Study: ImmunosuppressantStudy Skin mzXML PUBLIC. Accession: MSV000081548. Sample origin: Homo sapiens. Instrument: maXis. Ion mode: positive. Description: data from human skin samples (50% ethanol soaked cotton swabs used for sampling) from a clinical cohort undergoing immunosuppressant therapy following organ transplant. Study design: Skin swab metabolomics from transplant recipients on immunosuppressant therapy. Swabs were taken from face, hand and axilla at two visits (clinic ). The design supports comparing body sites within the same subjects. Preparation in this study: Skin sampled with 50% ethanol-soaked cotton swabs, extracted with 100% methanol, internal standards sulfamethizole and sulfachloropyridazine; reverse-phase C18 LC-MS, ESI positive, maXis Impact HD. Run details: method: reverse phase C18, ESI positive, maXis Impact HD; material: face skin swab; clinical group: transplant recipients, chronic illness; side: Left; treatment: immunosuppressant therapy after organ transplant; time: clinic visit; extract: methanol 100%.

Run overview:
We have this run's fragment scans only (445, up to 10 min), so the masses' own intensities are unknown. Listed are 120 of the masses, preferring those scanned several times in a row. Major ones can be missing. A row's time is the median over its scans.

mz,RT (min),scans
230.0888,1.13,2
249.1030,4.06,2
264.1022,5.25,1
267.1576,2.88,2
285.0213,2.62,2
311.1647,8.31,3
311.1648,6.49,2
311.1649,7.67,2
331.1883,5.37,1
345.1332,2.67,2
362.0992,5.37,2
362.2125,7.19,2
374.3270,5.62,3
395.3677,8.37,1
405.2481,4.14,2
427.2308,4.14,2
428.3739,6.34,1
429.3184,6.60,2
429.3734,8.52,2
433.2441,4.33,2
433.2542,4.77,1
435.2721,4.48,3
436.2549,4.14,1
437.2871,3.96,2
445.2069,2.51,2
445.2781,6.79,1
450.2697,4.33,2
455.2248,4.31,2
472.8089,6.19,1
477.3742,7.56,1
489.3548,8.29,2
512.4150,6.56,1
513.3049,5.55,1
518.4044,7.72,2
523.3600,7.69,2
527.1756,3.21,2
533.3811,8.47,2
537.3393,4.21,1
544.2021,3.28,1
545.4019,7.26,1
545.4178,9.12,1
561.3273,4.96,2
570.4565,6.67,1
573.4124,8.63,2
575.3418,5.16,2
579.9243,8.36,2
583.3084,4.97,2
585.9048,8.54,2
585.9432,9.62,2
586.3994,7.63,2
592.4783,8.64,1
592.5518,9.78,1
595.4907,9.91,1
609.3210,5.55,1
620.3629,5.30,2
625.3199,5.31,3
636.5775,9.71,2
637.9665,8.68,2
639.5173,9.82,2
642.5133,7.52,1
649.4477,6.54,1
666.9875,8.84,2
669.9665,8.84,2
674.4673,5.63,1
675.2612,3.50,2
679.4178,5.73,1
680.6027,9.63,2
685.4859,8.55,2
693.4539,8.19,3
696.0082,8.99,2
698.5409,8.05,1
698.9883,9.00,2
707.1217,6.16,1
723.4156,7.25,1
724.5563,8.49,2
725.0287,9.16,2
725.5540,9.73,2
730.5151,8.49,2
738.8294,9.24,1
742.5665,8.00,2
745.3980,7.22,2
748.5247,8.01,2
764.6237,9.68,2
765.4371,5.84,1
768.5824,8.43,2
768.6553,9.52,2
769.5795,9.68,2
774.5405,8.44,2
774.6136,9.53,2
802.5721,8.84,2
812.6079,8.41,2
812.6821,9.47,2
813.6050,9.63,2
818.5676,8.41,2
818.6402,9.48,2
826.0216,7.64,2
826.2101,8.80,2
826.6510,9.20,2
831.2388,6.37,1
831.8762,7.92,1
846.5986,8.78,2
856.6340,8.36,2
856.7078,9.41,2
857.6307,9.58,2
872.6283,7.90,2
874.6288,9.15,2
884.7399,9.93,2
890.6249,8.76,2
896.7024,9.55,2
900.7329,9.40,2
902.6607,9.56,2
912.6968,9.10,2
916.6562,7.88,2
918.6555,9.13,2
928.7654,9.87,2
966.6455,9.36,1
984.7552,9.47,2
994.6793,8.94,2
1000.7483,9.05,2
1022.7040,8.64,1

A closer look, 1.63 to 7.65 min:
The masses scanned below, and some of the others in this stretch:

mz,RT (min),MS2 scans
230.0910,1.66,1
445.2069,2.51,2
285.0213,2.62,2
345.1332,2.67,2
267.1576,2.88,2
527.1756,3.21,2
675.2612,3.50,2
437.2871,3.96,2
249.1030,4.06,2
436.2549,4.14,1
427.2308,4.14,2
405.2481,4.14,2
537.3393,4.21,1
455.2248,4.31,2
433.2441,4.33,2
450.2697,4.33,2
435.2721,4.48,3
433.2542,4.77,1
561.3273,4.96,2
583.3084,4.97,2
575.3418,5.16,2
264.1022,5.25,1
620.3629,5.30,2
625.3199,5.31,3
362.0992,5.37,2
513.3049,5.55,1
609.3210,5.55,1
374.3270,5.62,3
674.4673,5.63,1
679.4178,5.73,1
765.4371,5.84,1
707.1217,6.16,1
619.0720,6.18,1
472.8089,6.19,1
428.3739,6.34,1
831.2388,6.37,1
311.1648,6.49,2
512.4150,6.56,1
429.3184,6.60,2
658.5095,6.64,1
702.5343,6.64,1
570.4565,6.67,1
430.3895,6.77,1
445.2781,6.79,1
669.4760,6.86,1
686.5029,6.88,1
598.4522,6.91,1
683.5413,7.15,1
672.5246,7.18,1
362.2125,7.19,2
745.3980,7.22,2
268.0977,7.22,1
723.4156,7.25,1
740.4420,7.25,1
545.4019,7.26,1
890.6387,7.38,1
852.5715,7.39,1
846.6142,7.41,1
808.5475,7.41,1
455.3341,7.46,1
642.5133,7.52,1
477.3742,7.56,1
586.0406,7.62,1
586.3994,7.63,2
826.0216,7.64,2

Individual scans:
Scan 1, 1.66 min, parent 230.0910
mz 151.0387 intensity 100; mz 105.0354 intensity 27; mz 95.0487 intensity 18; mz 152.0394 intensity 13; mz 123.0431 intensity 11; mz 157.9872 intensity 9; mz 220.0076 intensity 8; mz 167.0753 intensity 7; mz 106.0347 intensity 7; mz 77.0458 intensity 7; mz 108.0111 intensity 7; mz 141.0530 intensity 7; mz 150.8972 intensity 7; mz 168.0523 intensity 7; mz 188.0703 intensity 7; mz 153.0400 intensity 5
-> Tentative formulas, best first: C12H12N3O2+, score 0.09.

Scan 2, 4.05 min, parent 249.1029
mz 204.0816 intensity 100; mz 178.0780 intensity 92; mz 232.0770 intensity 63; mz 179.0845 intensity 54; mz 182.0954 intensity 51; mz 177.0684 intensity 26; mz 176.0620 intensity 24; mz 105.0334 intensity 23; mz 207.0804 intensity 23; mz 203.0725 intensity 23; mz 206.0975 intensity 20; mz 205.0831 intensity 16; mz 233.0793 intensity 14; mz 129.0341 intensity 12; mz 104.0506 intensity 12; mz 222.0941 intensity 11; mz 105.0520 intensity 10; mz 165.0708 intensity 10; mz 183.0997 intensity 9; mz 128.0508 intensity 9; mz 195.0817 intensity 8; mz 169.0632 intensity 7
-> C16H13N2O+; most likely C16H12N2O as [M+H]+. No structure assigned.
Possible structures for C16H12N2O [M+H]+ (probability):
  0.49 2-cyano-3,3-diphenylprop-2-enamide, N#CC(C(N)=O)=C(c1ccccc1)c1ccccc1
  0.04 5-imino-3,4-diphenylpyrrol-2-one, N=C1NC(=O)C(c2ccccc2)=C1c1ccccc1
  0.03 N=C1OC(=N)C(c2ccccc2)=C1c1ccccc1 (in silico)
  0.44 something else
Peak formulas, by exact mass:
  105.0334 C7H5O+ (loss of C9H8N2)
  129.0341 C9H5O+ (loss of C7H8N2)
  165.0708 C13H9+ (loss of C3H4N2O)
  176.0620 C14H8+•
  178.0780 C14H10+•
  179.0845 C14H11+ (loss of C2H2N2O)
  182.0954 C13H12N+ (loss of C3HNO)
  195.0817 C14H11O+ (loss of C2H2N2)
  203.0725 C15H9N+•
  204.0816 C15H10N+ (loss of CH3NO)
  206.0975 C15H12N+ (loss of HNCO)
  207.0804 C15H11O+ (loss of CH2N2)
  232.0770 C16H10NO+ (loss of NH3)

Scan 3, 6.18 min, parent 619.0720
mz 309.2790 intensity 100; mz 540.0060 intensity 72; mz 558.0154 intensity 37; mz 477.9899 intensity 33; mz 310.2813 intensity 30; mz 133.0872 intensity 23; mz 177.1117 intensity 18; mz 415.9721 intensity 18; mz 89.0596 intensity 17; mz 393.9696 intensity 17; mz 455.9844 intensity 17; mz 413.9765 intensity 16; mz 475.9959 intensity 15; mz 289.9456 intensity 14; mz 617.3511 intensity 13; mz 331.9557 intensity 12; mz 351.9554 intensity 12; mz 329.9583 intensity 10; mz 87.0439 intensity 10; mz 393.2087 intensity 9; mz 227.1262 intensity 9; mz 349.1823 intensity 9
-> Low-mass fragments fit 89.0596 C4H9O2+, 87.0439 C4H7O2+. Commonly read as 89.0596 (polyethylene glycol unit), though other structures fit.

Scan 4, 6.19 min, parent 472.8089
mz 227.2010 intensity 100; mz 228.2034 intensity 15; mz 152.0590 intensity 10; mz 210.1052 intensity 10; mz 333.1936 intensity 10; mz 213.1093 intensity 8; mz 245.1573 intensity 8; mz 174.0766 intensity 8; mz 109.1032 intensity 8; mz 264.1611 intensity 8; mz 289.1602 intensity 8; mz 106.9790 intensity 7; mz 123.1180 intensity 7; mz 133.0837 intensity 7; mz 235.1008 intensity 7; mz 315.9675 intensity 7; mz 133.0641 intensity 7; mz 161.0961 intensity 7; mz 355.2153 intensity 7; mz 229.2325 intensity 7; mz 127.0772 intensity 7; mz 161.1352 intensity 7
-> No confident match or formula.

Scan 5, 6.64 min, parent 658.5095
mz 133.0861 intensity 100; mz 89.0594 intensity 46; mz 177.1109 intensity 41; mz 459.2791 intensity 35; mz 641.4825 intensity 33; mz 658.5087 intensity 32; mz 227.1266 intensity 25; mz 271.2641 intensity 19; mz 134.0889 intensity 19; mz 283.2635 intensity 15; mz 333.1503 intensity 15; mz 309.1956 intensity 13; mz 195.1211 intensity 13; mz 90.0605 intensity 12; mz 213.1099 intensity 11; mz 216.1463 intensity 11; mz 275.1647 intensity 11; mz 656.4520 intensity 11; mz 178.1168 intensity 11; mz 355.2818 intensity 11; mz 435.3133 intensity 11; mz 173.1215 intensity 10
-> C33H72NO11+; most likely C33H68O11 as [M+NH4]+. No structure assigned.
Possible structures for C33H68O11 [M+NH4]+ (probability):
  0.32 C13-Alcohol-10-ethoxylate, CCCCCCCCCCCCCOCCOCCOCCOCCOCCOCCOCCOCCOCCOCCO
  0.68 something else
Peak formulas, by exact mass:
  89.0594 C4H9O2+
  133.0861 C6H13O3+
  227.1266 C12H19O4+
  271.2641 C17H35O2+
  275.1647 C17H23O3+
  283.2635 C18H35O2+
  309.1956 C17H27NO4+•
  459.2791 C20H43O11+ (loss of C13H29N)
  641.4825 C33H69O11+ (loss of NH3)
  658.5087 precursor

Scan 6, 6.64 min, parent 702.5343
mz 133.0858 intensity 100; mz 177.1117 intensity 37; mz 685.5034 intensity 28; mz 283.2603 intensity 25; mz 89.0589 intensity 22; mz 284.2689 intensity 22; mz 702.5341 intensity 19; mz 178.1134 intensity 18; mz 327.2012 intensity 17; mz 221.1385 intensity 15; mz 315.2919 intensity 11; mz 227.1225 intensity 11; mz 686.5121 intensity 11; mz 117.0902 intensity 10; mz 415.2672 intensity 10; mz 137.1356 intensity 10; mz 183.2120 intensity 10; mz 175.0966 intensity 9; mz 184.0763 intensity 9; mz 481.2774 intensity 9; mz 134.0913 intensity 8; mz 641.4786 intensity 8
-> C35H76NO12+; most likely C35H72O12 as [M+NH4]+. No structure assigned. Class: Organooxygen compounds.
Possible structures for C35H72O12 [M+NH4]+ (probability):
  0.39 CCCCCCCCCCCCCOCCOCCOCCOCCOCCOCCOCCOCCOCCOCCOCCO
  0.07 CC(C)CCCCCCCCCCOCCOCCOCCOCCOCCOCCOCCOCCOCCOCCOCCO
  0.54 something else
Peak formulas, by exact mass:
  89.0589 C4H9O2+
  117.0902 C6H13O2+
  133.0858 C6H13O3+
  175.0966 C8H15O4+
  177.1117 C8H17O4+
  183.2120 C13H27+
  184.0763 C12H10NO+
  221.1385 C10H21O5+
  315.2919 C22H37N+•
  327.2012 C14H31O8+
  702.5341 precursor

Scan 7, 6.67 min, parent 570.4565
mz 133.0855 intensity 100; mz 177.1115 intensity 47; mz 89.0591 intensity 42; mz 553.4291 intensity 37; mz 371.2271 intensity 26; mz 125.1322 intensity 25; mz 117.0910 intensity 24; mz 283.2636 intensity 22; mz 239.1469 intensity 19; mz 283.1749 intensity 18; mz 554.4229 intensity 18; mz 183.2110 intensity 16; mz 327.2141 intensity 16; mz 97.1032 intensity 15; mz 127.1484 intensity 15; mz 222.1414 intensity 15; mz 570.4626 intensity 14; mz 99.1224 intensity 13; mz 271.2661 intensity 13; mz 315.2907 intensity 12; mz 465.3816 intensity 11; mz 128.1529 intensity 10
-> Ion formula probably C29H64NO9+.
Possible structures for C29H60O9 [M+NH4]+ (probability):
  0.15 CCCCCCCCCCCCCOCCOCCOCCOCCOCCOCCOCCOCCO
  0.85 something else
Peak formulas, by exact mass:
  89.0591 C4H9O2+
  117.0910 C6H13O2+
  125.1322 C9H17+
  127.1484 C9H19+
  133.0855 C6H13O3+
  177.1115 C8H17O4+
  183.2110 C13H27+
  222.1414 C17H18+•
  283.1749 C12H27O7+
  283.2636 C18H35O2+
  371.2271 C16H35O9+ (loss of C13H29N)
  553.4291 C29H61O9+ (loss of NH3)
  554.4229 C28H60NO9+ (loss of CH4)
  570.4626 precursor

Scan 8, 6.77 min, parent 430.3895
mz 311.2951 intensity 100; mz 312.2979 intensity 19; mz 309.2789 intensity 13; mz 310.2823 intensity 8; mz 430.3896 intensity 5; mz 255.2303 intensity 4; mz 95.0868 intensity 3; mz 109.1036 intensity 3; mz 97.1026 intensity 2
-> Tentatively bis(2-hydroxyethyl)-methyl-(2-octadecanoyloxyethyl)azanium, CCCCCCCCCCCCCCCCCC(=O)OCC[N+](C)(CCO)CCO or a related isomer (C25H52NO4, [M]+). This scan alone may not settle the call.
Peak formulas, by exact mass:
  311.2951 C20H39O2+ (loss of C5H13NO2)
  430.3896 precursor

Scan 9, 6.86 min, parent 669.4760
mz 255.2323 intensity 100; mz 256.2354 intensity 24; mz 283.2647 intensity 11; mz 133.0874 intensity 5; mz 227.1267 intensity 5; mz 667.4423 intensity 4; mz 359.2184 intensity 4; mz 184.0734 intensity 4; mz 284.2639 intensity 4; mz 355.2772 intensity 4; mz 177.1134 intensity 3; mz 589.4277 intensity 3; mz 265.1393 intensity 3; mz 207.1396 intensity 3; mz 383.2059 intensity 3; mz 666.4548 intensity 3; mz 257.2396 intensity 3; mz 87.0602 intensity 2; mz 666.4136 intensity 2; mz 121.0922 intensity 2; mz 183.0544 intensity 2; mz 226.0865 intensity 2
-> Ion formula probably C34H69O12+.
Peak formulas, by exact mass:
  227.1267 C12H19O4+
  255.2323 C16H31O2+
  283.2647 C18H35O2+

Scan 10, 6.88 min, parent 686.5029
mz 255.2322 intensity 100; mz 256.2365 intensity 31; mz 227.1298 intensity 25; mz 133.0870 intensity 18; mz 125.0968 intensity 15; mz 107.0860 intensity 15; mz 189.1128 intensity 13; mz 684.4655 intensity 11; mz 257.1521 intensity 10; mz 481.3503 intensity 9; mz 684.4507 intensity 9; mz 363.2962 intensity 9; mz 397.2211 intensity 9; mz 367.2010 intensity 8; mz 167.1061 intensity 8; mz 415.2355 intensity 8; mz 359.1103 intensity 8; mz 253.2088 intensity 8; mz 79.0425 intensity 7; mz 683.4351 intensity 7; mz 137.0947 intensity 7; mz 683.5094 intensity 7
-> Low-mass fragments fit 133.0870 C6H13O3+, 125.0968 C8H13O+, 107.0860 C8H11+. Commonly read as 133.0870 (polyethylene glycol unit), though other structures fit.

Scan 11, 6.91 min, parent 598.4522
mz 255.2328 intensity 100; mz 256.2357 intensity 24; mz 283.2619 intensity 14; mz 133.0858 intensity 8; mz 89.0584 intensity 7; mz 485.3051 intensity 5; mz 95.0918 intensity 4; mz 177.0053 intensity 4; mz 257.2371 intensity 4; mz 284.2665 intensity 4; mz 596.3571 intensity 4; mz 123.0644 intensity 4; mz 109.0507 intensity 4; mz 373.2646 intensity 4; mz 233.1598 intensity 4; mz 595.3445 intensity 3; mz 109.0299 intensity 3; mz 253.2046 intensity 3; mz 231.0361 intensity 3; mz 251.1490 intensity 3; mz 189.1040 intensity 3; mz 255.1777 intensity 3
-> Ion formula probably C30H64NO10+.
Peak formulas, by exact mass:
  123.0644 C4H11O4+
  133.0858 C6H13O3+
  255.2328 C16H31O2+
  283.2619 C18H35O2+

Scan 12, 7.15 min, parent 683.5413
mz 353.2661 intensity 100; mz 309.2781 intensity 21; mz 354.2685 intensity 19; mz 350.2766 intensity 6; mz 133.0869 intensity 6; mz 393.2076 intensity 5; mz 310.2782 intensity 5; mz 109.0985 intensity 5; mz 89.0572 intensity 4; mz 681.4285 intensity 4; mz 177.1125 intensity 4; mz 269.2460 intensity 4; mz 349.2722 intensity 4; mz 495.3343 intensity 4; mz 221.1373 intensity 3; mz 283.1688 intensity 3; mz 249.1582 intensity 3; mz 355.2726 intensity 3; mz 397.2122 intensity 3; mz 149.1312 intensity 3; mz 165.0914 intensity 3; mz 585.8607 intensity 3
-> The ion is C38H76NaO8+. This scan alone may not settle the call.
Peak formulas, by exact mass:
  353.2661 C19H38NaO4+

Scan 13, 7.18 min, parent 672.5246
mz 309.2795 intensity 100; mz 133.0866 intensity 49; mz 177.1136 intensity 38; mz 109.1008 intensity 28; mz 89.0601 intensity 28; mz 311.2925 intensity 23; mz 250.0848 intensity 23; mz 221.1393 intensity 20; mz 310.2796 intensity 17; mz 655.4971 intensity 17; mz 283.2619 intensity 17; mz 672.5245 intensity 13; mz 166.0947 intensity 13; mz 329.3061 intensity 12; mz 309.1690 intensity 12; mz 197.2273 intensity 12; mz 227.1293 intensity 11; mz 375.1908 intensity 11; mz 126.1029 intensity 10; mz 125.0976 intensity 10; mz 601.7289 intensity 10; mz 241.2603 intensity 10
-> Ion formula probably C34H74NO11+.
Possible structures for C34H70O11 [M+NH4]+ (probability):
  0.17 CCCCCCCCCCCCCCOCCOCCOCCOCCOCCOCCOCCOCCOCCOCCO
  0.06 CCCCCCCCOCCOCCOCCOCCOCCOCCOCCOCCOCCOCCOCCCCCC
  0.77 something else
Peak formulas, by exact mass:
  89.0601 C4H9O2+
  109.1008 C8H13+
  133.0866 C6H13O3+
  197.2273 C14H29+
  221.1393 C10H21O5+
  227.1293 C12H19O4+
  283.2619 C18H35O2+
  309.1690 C17H25O5+
  309.2795 C20H37O2+
  311.2925 C20H39O2+
  329.3061 C20H41O3+
  655.4971 C34H71O11+ (loss of NH3)
  672.5245 precursor

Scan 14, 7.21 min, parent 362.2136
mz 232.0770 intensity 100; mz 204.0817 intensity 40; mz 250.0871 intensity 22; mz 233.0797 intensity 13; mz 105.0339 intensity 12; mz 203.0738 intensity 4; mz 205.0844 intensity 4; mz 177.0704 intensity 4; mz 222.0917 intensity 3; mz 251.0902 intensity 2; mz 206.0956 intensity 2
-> [M+H]+, C24H27NO2, CCCCC(CC)COC(=O)C(C#N)=C(c1ccccc1)c1ccccc1, Octocrylene [level 2].
Peak formulas, by exact mass:
  105.0339 C7H5O+
  177.0704 C14H9+ (loss of C10H19NO2)
  204.0817 C15H10N+ (*C(C#N)=C(c1ccccc1)c1ccccc1)
  206.0956 C15H12N+ (*C(C#N)=C(c1ccccc1)c1ccccc1)
  232.0770 C16H10NO+ (*C(=O)C(C#N)=C(c1ccccc1)c1ccccc1)
  250.0871 C16H12NO2+ (*OC(=O)C(C#N)=C(c1ccccc1)c1ccccc1)

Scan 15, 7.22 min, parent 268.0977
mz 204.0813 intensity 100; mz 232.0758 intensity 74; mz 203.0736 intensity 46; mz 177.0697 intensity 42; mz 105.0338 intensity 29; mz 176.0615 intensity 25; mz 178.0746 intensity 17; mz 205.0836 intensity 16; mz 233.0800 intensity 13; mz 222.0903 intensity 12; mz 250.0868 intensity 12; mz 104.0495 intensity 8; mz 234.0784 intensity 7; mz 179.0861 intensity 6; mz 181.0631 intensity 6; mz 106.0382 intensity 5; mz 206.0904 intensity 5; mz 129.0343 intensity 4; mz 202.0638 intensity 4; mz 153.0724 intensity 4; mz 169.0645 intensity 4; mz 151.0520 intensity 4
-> Likely calcium adduct ion: CaC12H20O4+.

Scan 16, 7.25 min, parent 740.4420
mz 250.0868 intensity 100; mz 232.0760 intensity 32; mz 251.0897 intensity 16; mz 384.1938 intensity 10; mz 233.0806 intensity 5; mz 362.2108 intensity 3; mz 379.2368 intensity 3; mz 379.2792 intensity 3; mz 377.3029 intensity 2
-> Comes out with scan 14, and together they fit one molecule, C24H27NO2, as [M+H]+ there and [2M+NH4]+ here. The ion is then C48H58N3O4+.
Peak formulas, by exact mass:
  232.0760 C16H10NO+
  250.0868 C16H12NO2+

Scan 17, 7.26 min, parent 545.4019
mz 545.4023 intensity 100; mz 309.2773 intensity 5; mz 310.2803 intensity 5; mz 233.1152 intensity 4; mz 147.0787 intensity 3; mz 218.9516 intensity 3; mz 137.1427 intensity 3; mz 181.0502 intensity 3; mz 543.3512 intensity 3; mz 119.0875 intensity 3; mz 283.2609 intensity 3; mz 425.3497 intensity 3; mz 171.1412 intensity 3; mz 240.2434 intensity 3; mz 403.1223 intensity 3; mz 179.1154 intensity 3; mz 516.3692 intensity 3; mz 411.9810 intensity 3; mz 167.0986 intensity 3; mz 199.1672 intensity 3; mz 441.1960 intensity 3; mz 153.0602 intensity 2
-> Ion formula probably C28H58NaO8+. This ion alone may not settle the call.

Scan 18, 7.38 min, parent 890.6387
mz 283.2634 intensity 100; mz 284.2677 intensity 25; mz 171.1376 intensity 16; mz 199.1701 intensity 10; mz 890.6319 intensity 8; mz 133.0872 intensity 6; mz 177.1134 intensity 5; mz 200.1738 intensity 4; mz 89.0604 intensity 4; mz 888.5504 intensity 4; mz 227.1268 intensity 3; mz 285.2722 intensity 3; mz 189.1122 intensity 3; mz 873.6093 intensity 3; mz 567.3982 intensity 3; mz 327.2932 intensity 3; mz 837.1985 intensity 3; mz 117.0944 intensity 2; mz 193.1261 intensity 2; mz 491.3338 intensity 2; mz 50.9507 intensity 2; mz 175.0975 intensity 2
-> Tentatively CCCCCCCCCCCCCCCC(=O)OCCOCCOCCOCCOCCOCCOCCOCCOCCOCCOCCOCCOCCOCCO or a related isomer (C44H88O16, [M+NH4]+). This scan alone may not settle the call.
Peak formulas, by exact mass:
  89.0604 C4H9O2+
  171.1376 C10H19O2+
  177.1134 C8H17O4+
  199.1701 C12H23O2+
  283.2634 C18H35O2+
  890.6319 precursor

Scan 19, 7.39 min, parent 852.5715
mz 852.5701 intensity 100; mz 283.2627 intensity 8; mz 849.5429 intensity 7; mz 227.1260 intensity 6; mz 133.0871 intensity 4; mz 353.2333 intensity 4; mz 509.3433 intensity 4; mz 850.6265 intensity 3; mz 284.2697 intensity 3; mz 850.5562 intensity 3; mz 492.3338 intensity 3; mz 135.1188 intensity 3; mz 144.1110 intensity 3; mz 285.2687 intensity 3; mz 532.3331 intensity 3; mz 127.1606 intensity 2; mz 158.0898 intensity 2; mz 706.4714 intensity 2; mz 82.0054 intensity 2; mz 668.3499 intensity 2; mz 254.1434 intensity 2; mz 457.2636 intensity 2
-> Unknown.

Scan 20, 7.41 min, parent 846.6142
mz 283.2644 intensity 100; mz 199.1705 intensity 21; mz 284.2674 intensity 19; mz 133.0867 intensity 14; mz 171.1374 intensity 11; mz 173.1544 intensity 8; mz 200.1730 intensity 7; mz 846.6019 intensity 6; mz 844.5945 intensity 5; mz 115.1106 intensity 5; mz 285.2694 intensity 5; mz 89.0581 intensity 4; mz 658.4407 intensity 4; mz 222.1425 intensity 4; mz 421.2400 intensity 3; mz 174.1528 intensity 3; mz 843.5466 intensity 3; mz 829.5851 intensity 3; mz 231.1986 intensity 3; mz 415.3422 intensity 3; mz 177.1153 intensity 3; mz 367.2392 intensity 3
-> Tentatively CCCCCCCCCCCCCCCC(=O)OCCOCCOCCOCCOCCOCCOCCOCCOCCOCCOCCOCCOCCO or a related isomer (C42H84O15, [M+NH4]+). This scan alone may not settle the call.
Peak formulas, by exact mass:
  133.0867 C6H13O3+
  171.1374 C10H19O2+
  173.1544 C10H21O2+
  199.1705 C12H23O2+
  283.2644 C18H35O2+
  658.4407 C31H64NO13+ (loss of C11H24O2)

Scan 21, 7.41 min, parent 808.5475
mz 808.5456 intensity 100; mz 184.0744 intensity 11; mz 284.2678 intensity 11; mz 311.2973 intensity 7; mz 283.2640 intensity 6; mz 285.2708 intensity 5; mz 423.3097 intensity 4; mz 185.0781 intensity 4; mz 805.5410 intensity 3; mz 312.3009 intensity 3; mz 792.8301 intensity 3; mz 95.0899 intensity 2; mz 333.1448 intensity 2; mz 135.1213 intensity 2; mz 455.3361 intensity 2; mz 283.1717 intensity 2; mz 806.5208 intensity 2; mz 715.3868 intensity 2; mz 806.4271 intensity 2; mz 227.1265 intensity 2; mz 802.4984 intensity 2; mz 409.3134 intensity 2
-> Ion formula probably C45H79NO9P+.

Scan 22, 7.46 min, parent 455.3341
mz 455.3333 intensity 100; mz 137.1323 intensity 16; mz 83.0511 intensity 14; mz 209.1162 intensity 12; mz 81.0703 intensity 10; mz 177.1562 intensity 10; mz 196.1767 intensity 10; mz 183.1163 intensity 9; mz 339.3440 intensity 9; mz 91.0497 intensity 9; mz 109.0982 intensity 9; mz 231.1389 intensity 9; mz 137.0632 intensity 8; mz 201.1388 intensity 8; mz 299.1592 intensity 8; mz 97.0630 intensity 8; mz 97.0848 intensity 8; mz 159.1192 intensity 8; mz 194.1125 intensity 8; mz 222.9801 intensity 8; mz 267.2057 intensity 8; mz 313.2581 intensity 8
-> Ion formula probably C24H48NaO6+.

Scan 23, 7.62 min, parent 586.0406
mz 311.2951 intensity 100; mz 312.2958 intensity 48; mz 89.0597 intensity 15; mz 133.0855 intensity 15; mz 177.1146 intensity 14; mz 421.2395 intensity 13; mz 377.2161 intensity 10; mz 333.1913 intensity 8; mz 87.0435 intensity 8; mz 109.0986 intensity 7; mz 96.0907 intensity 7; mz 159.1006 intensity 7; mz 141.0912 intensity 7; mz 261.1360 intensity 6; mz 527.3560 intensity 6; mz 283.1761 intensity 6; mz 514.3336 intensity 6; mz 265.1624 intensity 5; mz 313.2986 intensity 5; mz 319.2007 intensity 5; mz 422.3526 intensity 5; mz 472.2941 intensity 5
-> Low-mass fragments fit 89.0597 C4H9O2+, 87.0435 C4H7O2+. Commonly read as 89.0597 (polyethylene glycol unit), though other structures fit.

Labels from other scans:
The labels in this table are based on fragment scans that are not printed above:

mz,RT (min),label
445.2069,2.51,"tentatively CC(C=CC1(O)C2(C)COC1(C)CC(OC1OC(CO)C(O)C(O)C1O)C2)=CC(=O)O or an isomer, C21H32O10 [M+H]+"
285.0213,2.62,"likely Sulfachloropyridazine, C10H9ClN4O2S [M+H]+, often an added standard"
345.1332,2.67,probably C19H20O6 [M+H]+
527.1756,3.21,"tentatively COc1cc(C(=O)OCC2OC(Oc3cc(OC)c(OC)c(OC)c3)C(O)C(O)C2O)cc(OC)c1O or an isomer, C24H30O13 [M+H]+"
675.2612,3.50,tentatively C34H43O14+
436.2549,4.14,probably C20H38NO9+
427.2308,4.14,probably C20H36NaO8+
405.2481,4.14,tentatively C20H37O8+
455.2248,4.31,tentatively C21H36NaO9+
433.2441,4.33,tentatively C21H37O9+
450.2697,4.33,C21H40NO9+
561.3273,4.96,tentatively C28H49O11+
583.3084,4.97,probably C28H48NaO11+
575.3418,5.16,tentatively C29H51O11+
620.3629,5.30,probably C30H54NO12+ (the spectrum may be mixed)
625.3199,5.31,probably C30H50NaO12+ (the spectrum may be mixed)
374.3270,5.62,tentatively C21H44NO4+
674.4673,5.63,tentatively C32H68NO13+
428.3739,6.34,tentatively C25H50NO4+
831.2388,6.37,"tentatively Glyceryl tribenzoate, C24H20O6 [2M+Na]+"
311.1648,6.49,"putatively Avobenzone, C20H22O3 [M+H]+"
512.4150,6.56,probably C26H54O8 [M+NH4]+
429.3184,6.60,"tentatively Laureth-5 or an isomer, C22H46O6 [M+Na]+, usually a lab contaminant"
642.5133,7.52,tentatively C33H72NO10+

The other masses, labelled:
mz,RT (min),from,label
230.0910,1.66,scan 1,unlabelled
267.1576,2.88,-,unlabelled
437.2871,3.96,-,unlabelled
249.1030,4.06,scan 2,probably C16H12N2O [M+H]+
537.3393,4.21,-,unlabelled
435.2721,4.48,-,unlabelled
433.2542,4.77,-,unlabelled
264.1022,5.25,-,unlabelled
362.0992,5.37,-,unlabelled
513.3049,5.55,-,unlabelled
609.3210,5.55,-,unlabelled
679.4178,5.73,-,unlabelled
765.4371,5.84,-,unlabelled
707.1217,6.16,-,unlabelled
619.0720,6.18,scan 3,unlabelled
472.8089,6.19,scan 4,unlabelled
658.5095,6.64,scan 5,probably C33H68O11 [M+NH4]+
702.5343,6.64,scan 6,probably C35H72O12 [M+NH4]+
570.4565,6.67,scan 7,tentatively C29H64NO9+
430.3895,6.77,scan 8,"tentatively bis(2-hydroxyethyl)-methyl-(2-octadecanoyloxyethyl)azanium or an isomer, C25H52NO4 [M]+, usually a lab contaminant"
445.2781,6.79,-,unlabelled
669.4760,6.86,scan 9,tentatively C34H69O12+
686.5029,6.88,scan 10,unlabelled
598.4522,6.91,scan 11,tentatively C30H64NO10+
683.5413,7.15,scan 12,probably C38H76NaO8+
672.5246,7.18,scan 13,tentatively C34H74NO11+
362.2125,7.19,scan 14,"putatively Octocrylene, C24H27NO2 [M+H]+, usually a lab contaminant"
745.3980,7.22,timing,"probably [2M+Na]+ of the molecule that gives 362.2125 (putatively Octocrylene), usually a lab contaminant"
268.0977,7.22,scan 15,probably a calcium adduct ion
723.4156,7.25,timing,"probably [2M+H]+ of the molecule that gives 362.2125 (putatively Octocrylene), usually a lab contaminant"
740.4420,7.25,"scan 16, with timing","probably [2M+NH4]+ of the molecule that gives 362.2125 (putatively Octocrylene), usually a lab contaminant"
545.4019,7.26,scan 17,tentatively C28H58NaO8+
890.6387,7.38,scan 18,"tentatively CCCCCCCCCCCCCCCC(=O)OCCOCCOCCOCCOCCOCCOCCOCCOCCOCCOCCOCCOCCOCCO or an isomer, C44H88O16 [M+NH4]+, usually a lab contaminant"
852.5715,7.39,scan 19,unlabelled
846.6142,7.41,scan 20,"tentatively CCCCCCCCCCCCCCCC(=O)OCCOCCOCCOCCOCCOCCOCCOCCOCCOCCOCCOCCOCCO or an isomer, C42H84O15 [M+NH4]+, usually a lab contaminant"
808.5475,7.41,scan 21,tentatively C45H79NO9P+
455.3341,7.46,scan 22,tentatively C24H48NaO6+
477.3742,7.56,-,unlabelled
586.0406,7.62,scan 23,unlabelled
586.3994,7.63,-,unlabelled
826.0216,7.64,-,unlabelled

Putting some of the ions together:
- At 7.19 min, 4 masses probably come from one molecule, putatively Octocrylene (C24H27NO2), usually a lab contaminant: 362.2125 [M+H]+, 723.4156 [2M+H]+, 745.3980 [2M+Na]+ and 740.4420 [2M+NH4]+.